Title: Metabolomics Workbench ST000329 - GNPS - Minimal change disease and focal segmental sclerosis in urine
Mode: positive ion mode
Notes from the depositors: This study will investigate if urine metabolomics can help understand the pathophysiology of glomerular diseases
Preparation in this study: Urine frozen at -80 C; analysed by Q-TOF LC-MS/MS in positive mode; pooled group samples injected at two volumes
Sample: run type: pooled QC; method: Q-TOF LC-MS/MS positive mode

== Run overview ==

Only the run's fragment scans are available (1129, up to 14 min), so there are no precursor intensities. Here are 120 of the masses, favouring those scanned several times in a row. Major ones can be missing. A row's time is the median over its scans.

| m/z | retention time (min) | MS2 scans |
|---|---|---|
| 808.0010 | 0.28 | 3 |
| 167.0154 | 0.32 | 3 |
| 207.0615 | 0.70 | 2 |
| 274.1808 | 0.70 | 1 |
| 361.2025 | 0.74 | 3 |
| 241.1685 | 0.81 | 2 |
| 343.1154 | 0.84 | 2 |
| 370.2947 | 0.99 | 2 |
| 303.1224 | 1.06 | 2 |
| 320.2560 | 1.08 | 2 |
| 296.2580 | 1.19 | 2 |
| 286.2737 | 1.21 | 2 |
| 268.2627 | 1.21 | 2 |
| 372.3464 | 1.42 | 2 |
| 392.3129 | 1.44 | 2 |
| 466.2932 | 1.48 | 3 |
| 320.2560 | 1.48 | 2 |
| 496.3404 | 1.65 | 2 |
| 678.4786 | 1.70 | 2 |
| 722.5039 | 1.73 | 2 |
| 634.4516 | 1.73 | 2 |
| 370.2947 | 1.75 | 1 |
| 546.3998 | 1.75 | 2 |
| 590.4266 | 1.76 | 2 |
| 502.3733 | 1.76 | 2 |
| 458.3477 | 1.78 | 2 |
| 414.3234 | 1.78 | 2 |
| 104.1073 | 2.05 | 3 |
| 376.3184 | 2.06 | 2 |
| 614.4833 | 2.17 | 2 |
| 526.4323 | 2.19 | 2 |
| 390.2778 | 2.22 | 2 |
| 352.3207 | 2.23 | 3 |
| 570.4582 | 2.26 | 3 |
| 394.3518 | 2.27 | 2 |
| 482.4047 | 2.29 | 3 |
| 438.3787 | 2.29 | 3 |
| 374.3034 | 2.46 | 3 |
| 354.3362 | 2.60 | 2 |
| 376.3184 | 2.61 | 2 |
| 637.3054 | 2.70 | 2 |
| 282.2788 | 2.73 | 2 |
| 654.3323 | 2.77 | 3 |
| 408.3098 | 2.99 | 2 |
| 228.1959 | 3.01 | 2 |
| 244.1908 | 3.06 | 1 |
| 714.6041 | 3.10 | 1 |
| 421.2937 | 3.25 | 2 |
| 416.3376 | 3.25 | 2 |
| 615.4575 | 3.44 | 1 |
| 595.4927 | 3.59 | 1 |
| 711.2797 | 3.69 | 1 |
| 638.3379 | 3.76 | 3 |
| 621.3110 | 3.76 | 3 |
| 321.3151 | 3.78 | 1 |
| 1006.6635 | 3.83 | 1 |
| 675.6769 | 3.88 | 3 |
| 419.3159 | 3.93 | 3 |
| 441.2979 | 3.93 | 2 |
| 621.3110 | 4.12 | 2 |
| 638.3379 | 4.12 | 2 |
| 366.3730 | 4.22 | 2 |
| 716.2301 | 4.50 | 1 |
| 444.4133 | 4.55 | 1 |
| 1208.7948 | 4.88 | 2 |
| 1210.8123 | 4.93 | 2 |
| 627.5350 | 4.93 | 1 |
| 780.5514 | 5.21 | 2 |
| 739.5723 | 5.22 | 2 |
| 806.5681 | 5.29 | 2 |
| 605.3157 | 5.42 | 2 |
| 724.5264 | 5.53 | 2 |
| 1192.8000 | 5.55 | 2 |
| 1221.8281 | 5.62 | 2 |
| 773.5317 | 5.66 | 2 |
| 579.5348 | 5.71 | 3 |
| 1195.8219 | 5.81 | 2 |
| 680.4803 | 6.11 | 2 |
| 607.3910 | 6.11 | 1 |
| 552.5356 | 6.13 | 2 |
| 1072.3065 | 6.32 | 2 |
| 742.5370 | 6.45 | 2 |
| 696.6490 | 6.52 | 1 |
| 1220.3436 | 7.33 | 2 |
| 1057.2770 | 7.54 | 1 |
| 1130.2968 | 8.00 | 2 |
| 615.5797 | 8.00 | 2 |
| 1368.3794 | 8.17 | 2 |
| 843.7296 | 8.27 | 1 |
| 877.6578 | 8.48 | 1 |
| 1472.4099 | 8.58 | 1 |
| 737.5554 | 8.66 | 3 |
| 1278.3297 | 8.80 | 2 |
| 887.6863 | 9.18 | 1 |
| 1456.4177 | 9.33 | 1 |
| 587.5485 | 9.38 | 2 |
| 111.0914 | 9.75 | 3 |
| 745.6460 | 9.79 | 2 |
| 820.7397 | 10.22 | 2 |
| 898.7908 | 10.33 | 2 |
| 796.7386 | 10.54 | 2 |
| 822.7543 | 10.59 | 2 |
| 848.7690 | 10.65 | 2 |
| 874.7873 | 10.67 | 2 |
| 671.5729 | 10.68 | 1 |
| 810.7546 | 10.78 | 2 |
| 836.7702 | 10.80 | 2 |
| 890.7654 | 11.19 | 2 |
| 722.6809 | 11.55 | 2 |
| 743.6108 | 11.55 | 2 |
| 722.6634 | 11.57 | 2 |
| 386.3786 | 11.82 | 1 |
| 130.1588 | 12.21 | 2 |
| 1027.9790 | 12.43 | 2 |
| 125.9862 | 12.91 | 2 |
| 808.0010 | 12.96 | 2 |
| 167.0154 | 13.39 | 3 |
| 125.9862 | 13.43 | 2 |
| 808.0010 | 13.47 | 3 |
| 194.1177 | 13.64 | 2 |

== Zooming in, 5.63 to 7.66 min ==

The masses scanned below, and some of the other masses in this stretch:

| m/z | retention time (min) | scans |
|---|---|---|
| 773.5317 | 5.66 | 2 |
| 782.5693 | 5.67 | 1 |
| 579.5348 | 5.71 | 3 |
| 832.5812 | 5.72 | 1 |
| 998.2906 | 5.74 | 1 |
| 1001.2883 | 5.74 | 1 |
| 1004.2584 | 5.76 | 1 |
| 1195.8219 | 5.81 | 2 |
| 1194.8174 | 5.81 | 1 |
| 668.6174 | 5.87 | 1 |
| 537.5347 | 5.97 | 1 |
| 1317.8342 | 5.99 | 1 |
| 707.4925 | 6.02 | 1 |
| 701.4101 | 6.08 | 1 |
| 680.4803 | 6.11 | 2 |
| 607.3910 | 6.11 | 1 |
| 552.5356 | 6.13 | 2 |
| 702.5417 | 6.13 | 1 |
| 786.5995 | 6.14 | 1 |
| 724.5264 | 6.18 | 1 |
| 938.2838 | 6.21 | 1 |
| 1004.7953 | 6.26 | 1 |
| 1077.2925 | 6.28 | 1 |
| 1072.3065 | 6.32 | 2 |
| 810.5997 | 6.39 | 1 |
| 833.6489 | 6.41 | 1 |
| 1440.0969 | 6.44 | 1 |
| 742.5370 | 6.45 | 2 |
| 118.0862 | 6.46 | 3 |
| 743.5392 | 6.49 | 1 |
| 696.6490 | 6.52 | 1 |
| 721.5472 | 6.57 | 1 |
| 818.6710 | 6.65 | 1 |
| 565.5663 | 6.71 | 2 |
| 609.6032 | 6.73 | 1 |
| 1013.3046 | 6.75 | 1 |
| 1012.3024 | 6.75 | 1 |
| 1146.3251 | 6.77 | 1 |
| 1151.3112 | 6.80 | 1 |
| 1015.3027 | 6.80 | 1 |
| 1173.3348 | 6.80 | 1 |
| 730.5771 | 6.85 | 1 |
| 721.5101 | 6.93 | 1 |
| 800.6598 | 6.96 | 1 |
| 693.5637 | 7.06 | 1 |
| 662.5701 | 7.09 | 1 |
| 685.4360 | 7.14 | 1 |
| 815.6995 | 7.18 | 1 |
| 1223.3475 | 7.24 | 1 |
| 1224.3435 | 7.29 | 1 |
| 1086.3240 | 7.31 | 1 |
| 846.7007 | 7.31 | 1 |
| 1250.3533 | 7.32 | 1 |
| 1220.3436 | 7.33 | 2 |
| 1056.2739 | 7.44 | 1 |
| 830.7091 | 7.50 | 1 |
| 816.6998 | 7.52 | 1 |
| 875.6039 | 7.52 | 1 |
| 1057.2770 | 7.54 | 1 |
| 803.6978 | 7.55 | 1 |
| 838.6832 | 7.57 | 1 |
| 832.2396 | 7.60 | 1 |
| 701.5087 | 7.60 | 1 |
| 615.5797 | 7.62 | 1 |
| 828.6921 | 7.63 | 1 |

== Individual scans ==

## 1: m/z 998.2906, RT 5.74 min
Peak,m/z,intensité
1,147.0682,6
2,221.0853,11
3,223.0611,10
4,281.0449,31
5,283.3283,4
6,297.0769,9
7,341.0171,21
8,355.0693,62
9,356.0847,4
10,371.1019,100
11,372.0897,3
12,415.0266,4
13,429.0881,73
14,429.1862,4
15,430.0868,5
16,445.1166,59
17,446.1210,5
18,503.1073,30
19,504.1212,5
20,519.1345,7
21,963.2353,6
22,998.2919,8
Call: Reads as siloxane background ion.

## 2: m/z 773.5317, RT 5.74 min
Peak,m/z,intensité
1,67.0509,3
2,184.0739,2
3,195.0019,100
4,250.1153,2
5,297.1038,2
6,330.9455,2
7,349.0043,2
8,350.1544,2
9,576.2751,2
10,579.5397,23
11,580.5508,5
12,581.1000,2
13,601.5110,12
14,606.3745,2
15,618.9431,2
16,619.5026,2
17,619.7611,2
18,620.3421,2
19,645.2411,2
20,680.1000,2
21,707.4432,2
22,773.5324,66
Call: C40H79NaO10P+; most likely C40H79O10P as [M+Na]+. No structure assigned. Class: Glycerophospholipids.
Peak formulas, by exact mass:
  195.0019: C3H9NaO6P+
  773.5324: C40H79NaO10P+ (precursor)

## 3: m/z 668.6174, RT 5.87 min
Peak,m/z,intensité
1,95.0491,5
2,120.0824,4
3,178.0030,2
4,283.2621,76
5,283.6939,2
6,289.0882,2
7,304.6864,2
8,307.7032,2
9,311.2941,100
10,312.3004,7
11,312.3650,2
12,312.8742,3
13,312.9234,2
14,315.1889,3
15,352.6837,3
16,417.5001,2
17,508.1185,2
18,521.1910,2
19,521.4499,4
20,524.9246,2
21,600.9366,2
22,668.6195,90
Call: Best ion formula, uncertain: C41H82NO5+.
Peak formulas, by exact mass:
  95.0491: C6H7O+
  283.2621: C18H35O2+
  311.2941: C20H39O2+
  668.6195: C41H82NO5+ (precursor)

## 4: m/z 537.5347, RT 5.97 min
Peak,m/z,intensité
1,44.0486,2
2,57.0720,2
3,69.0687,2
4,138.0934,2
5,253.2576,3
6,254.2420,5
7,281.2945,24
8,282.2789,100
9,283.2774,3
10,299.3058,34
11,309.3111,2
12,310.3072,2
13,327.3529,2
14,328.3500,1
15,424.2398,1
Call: Tentatively N-[2-(hexadecanoylamino)ethyl]hexadecanamide, CCCCCCCCCCCCCCCC(=O)NCCNC(=O)CCCCCCCCCCCCCCC or a related isomer (C34H68N2O2, [M+H]+).
Peak formulas, by exact mass:
  281.2945: C18H37N2+
  282.2789: C18H36NO+
  299.3058: C18H39N2O+

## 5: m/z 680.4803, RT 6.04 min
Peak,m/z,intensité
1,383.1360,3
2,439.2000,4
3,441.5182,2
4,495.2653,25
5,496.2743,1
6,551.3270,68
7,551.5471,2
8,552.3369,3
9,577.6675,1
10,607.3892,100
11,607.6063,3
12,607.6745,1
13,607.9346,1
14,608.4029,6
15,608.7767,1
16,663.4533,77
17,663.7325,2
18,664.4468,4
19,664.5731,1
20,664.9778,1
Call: Likely Tris(2,4-di-tert-butylphenyl)phosphate, CC(C)(C)c1ccc(OP(=O)(Oc2ccc(C(C)(C)C)cc2C(C)(C)C)Oc2ccc(C(C)(C)C)cc2C(C)(C)C)c(C(C)(C)C)c1 (C42H63O4P, [M+NH4]+).
Candidates for C42H63O4P [M+NH4]+, with the chance of each:
  72% Tris(2,4-di-tert-butylphenyl)phosphate, CC(C)(C)c1ccc(OP(=O)(Oc2ccc(C(C)(C)C)cc2C(C)(C)C)Oc2ccc(C(C)(C)C)cc2C(C)(C)C)c(C(C)(C)C)c1
  4% tris(3,5-ditert-butylphenyl) phosphate, CC(C)(C)c1cc(OP(=O)(Oc2cc(C(C)(C)C)cc(C(C)(C)C)c2)Oc2cc(C(C)(C)C)cc(C(C)(C)C)c2)cc(C(C)(C)C)c1
  24% none of these
Peak formulas, by exact mass:
  495.2653: C30H40O4P+
  551.3270: C34H48O4P+
  607.3892: C38H56O4P+ (C4H11N lost)
  663.4533: C42H64O4P+ (NH3 lost)
  664.4468: C41H63NO4P+ (CH4 lost)

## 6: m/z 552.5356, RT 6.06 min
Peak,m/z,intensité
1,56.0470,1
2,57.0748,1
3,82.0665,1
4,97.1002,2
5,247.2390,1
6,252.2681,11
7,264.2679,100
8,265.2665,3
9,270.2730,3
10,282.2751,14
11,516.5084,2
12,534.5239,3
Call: C35H70NO3+; most likely C35H69NO3 as [M+H]+. No structure assigned.
Peak formulas, by exact mass:
  252.2681: C17H34N+
  264.2679: C18H34N+

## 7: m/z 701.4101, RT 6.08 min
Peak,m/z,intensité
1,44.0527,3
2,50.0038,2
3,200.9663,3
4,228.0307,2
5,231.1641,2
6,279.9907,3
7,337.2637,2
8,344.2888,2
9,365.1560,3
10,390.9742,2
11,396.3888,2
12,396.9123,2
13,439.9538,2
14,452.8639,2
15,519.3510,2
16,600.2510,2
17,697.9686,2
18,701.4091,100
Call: Comes out with scan 5, and the two masses fit one molecule, C42H63O4P, as [M+NH4]+ there and [M+K]+ here. So this ion is probably C42H63KO4P+.

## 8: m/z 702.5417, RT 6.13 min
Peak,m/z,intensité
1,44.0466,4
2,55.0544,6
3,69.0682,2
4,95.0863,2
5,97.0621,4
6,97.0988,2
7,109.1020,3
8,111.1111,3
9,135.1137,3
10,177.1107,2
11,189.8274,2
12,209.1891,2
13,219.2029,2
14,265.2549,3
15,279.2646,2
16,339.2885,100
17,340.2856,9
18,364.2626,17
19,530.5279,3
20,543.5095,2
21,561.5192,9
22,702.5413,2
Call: C39H76NO7P, [M+H]+: PE O-34:2 or an isomer (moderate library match). Compound class: ether phosphatidylethanolamine.
Peak formulas, by exact mass:
  339.2885: C21H39O3+
  364.2626: C25H34NO+
  702.5413: C39H77NO7P+ (precursor)

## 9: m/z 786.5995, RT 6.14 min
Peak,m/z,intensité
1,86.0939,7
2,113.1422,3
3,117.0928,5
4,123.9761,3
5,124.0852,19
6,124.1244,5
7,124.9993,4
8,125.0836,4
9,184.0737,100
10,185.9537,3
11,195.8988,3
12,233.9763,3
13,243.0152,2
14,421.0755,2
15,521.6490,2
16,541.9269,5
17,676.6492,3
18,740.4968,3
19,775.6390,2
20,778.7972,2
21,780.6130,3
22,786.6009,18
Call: Fragments are those of a phosphatidylcholine. Mass fits PC 36:2, C44H84NO8P, as [M+H]+. Only the total of carbons and double bonds is known.

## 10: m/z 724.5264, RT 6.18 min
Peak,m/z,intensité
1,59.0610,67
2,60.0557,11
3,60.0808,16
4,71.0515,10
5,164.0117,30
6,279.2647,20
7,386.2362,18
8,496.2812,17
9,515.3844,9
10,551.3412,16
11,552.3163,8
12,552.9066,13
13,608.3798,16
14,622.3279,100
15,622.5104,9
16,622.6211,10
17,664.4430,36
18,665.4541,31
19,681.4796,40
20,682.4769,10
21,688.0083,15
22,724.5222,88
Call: Appears at about the same time as scan 8, and together they fit one molecule, C39H76NO7P, as [M+H]+ there and [M+Na]+ here. So this ion is probably C39H76NNaO7P+.

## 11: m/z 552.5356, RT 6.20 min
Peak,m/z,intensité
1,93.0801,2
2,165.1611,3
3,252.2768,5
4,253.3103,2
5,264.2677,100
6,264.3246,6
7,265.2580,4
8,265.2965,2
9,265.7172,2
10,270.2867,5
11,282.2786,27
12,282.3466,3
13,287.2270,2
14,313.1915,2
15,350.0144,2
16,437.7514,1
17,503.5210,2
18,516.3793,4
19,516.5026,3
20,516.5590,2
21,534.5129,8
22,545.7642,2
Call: Level 3: Cer 18:1;O2/17:0 | C35H69NO3 | [M+H]+.
Peak formulas, by exact mass:
  264.2677: C18H34N+
  282.2786: C18H36NO+

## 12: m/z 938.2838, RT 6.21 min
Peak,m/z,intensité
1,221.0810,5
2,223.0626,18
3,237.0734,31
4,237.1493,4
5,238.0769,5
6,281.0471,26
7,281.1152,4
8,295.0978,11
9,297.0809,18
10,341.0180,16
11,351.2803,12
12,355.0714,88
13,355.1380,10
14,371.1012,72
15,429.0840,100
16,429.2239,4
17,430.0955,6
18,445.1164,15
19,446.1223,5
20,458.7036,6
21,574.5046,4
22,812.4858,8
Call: Reads as siloxane background ion.

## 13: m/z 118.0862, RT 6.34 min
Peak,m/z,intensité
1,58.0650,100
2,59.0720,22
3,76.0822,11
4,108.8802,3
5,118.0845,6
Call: Ion formula C5H12NO2+; adduct and structure open.
Peak formulas, by exact mass:
  58.0650: C3H8N+ (C2H4O2 lost)
  118.0845: C5H12NO2+ (precursor)

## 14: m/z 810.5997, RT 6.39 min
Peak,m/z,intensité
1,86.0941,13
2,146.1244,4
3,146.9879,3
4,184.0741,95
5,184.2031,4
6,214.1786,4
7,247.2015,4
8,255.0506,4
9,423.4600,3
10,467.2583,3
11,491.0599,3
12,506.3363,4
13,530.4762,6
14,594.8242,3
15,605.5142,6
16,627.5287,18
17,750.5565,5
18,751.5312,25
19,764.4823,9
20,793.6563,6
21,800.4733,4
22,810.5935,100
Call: Lipid: PC 38:4 (C46H84NO8P, [M+H]+).
Peak formulas, by exact mass:
  530.4762: C31H64NO5+
  605.5142: C38H69O5+
  627.5287: C41H71O4+
  810.5935: C46H85NO8P+ (precursor)

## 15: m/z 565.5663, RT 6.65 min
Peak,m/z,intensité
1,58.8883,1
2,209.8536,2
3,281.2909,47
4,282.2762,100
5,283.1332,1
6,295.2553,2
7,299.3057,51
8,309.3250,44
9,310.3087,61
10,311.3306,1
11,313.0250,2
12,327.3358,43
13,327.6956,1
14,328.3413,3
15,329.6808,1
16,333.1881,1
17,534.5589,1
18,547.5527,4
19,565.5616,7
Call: Ion formula C36H73N2O2+; adduct and structure open. Class: Fatty Acyls.
Peak formulas, by exact mass:
  299.3057: C18H39N2O+
  309.3250: C20H41N2+
  310.3087: C20H40NO+
  327.3358: C20H43N2O+
  547.5527: C36H71N2O+ (H2O lost)
  565.5616: C36H73N2O2+ (precursor)

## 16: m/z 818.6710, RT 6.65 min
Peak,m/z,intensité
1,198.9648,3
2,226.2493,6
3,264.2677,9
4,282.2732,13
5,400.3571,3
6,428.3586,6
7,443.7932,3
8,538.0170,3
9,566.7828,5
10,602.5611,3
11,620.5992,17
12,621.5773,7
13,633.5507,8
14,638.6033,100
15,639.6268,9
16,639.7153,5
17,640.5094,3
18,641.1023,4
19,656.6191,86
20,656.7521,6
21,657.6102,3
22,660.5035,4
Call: C46H92NO10+; most likely C46H91NO10 as [M+H]+. No structure assigned. Class: Sphingolipids.
Peak formulas, by exact mass:
  264.2677: C18H34N+
  621.5773: C40H77O4+
  638.6033: C40H80NO4+
  639.6268: C41H83O4+
  656.6191: C40H82NO5+

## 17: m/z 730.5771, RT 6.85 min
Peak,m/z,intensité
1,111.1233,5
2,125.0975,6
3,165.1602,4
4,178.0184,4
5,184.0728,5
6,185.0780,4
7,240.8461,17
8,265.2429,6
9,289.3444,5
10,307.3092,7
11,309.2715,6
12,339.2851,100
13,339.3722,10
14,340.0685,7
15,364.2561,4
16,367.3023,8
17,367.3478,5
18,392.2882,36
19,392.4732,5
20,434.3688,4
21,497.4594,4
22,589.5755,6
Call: Ion formula C41H81NO7P+; adduct and structure open. Some main peaks are unassigned, so the spectrum may be mixed.

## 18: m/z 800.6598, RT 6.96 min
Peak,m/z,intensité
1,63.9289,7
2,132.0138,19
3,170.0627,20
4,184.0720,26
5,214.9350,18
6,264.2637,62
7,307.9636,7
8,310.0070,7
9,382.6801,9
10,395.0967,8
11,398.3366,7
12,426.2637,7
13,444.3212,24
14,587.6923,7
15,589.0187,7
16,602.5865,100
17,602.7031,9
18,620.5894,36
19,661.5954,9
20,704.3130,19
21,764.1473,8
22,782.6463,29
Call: C46H90NO9+; most likely C46H89NO9 as [M+H]+. No structure assigned.
Peak formulas, by exact mass:
  602.5865: C40H76NO2+
  620.5894: C44H76O+•
  661.5954: C39H81O7+
  782.6463: C46H88NO8+ (H2O lost)

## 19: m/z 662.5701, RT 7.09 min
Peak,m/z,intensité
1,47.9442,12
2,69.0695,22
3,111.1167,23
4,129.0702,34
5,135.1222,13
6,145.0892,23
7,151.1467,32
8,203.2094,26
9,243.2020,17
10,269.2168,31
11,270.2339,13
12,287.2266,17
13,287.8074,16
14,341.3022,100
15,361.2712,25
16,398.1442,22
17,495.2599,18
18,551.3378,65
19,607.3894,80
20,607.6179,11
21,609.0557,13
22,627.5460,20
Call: C41H76NO5+; most likely C41H72O5 as [M+NH4]+. No structure assigned. Some main peaks are unassigned, so the spectrum may be mixed.

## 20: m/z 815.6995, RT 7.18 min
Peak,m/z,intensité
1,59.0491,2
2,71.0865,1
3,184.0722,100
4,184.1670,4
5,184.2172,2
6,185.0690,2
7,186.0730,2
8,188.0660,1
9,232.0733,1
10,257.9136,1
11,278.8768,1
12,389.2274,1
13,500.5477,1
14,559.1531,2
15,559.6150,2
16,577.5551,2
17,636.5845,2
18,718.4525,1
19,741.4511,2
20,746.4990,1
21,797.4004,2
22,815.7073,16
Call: SM 42:1;O2, C47H95N2O6P, [M+H]+; sphingomyelin by its class-specific fragments. Sum composition; the individual chains are not resolved.
Peak formulas, by exact mass:
  184.0722: C5H15NO4P+

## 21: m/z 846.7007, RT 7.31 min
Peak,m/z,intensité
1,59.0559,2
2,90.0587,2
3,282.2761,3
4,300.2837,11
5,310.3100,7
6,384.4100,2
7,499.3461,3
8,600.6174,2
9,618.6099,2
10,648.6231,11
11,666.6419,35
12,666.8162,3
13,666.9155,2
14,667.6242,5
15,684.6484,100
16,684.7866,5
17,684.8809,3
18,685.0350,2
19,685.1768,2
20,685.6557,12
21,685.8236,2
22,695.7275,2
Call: C48H96NO10+; most likely C48H95NO10 as [M+H]+. No structure assigned. Class: Sphingolipids.
Peak formulas, by exact mass:
  310.3100: C20H40NO+
  648.6231: C42H82NO3+
  684.6484: C42H86NO5+

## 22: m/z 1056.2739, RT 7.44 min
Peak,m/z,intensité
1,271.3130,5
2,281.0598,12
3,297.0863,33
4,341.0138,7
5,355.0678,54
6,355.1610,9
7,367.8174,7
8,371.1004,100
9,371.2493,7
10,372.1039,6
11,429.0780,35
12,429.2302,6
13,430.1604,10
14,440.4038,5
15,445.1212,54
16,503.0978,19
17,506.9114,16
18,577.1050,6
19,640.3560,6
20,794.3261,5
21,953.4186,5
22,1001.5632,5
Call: Reads as siloxane background ion. This scan alone may not settle the call.

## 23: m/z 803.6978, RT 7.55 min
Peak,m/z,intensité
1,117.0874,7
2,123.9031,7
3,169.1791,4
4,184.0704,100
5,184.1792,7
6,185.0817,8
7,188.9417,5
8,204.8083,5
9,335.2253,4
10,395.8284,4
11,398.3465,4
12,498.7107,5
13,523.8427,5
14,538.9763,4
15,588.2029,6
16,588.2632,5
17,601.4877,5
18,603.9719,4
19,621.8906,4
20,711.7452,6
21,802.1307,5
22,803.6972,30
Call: Best ion formula, uncertain: C46H96N2O6P+.

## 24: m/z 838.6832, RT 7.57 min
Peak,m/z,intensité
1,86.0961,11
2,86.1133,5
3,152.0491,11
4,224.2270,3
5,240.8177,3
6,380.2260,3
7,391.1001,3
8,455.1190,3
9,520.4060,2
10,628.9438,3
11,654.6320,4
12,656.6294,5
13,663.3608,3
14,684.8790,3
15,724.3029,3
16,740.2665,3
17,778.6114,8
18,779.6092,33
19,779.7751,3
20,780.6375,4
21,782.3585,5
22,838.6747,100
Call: Best ion formula, uncertain: C47H95N2NaO6P+. What was isolated is the M+1 isotope of that ion.

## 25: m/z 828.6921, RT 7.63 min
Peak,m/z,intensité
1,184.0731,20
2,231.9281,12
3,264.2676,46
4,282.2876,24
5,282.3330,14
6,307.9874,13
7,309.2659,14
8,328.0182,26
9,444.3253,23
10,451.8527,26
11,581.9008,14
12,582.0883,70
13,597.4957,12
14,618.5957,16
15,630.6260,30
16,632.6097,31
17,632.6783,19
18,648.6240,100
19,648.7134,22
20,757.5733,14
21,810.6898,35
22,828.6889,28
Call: Probably HexCer 42:1;O3, C48H93NO9, as [M+H]+.
Peak formulas, by exact mass:
  264.2676: C18H34N+
  444.3253: C31H42NO+
  632.6097: C45H78N+
  648.6240: C42H82NO3+
  828.6889: C48H94NO9+ (precursor)

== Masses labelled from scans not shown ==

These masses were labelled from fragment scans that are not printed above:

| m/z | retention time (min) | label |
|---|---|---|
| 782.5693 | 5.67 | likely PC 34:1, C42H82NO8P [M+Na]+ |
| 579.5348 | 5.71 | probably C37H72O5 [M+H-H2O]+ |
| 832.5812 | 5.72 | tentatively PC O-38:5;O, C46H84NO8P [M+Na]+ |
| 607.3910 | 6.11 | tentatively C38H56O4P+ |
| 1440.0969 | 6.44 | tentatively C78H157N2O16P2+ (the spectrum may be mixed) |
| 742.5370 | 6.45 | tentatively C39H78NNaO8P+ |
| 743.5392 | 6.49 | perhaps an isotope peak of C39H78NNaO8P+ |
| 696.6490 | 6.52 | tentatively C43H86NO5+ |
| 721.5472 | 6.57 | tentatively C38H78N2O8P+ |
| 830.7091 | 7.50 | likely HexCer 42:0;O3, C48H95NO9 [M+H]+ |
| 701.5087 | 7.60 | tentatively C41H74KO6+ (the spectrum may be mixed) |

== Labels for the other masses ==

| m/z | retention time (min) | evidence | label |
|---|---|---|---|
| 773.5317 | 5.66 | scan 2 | probably C40H79O10P [M+Na]+ |
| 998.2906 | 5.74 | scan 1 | probably a siloxane background ion |
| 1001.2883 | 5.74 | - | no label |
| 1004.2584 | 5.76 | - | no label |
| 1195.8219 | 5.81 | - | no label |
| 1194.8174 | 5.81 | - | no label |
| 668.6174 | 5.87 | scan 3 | tentatively C41H82NO5+ |
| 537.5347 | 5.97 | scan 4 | tentatively N-[2-(hexadecanoylamino)ethyl]hexadecanamide or an isomer, C34H68N2O2 [M+H]+, usually a lab contaminant |
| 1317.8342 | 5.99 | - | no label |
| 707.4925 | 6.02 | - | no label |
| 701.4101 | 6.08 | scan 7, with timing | probably [M+K]+ of the molecule that gives 680.4803 (likely Tris(2,4-di-tert-butylphenyl)phosphate), usually a lab contaminant |
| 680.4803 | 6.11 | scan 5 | likely Tris(2,4-di-tert-butylphenyl)phosphate, C42H63O4P [M+NH4]+, usually a lab contaminant |
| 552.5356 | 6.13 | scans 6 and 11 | Cer 18:1;O2/17:0, C35H69NO3 [M+H]+ |
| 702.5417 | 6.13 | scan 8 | tentatively PE O-34:2 or an isomer, C39H76NO7P [M+H]+ |
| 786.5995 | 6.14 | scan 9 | PC 36:2, C44H84NO8P [M+H]+ |
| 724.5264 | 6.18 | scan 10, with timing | probably [M+Na]+ of the molecule that gives 702.5417 (tentatively PE O-34:2 or an isomer) |
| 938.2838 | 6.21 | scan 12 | probably a siloxane background ion |
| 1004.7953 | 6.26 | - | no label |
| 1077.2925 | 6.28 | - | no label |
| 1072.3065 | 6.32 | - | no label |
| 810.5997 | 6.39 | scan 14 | PC 38:4, C46H84NO8P [M+H]+ |
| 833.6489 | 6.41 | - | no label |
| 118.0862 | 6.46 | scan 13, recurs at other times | C5H12NO2+ (perhaps background, or a peak's tail) |
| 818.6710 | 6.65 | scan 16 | probably C46H91NO10 [M+H]+ |
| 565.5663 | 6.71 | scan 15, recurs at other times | C36H73N2O2+ (perhaps background, or a peak's tail) |
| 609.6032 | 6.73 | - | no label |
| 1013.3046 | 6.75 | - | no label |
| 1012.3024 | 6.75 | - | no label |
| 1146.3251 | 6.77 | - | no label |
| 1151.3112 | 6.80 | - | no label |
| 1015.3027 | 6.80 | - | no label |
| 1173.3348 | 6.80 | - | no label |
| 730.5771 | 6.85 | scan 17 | probably C41H81NO7P+ (the spectrum may be mixed) |
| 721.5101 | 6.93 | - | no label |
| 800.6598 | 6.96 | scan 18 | probably C46H89NO9 [M+H]+ |
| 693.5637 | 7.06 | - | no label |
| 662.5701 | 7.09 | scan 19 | probably C41H72O5 [M+NH4]+ (the spectrum may be mixed) |
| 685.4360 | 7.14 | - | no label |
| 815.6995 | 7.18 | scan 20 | SM 42:1;O2, C47H95N2O6P [M+H]+ |
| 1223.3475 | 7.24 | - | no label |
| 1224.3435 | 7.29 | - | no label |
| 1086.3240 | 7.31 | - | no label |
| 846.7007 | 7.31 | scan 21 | probably C48H95NO10 [M+H]+ |
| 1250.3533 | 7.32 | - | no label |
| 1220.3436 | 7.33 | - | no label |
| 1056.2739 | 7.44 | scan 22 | probably a siloxane background ion |
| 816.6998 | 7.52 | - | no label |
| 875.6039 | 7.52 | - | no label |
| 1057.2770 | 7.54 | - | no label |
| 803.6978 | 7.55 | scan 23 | tentatively C46H96N2O6P+ |
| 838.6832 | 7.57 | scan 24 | perhaps an isotope peak of C47H95N2NaO6P+ |
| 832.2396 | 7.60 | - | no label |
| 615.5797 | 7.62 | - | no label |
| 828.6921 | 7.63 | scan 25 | likely HexCer 42:1;O3, C48H93NO9 [M+H]+ |

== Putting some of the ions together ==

- At 6.11 min, 2 masses probably come from one molecule, likely Tris(2,4-di-tert-butylphenyl)phosphate (C42H63O4P), usually a lab contaminant: 680.4803 [M+NH4]+ and 701.4101 [M+K]+.
- At 6.13 min, 2 masses probably come from one molecule, tentatively PE O-34:2 or an isomer (C39H76NO7P): 702.5417 [M+H]+ and 724.5264 [M+Na]+.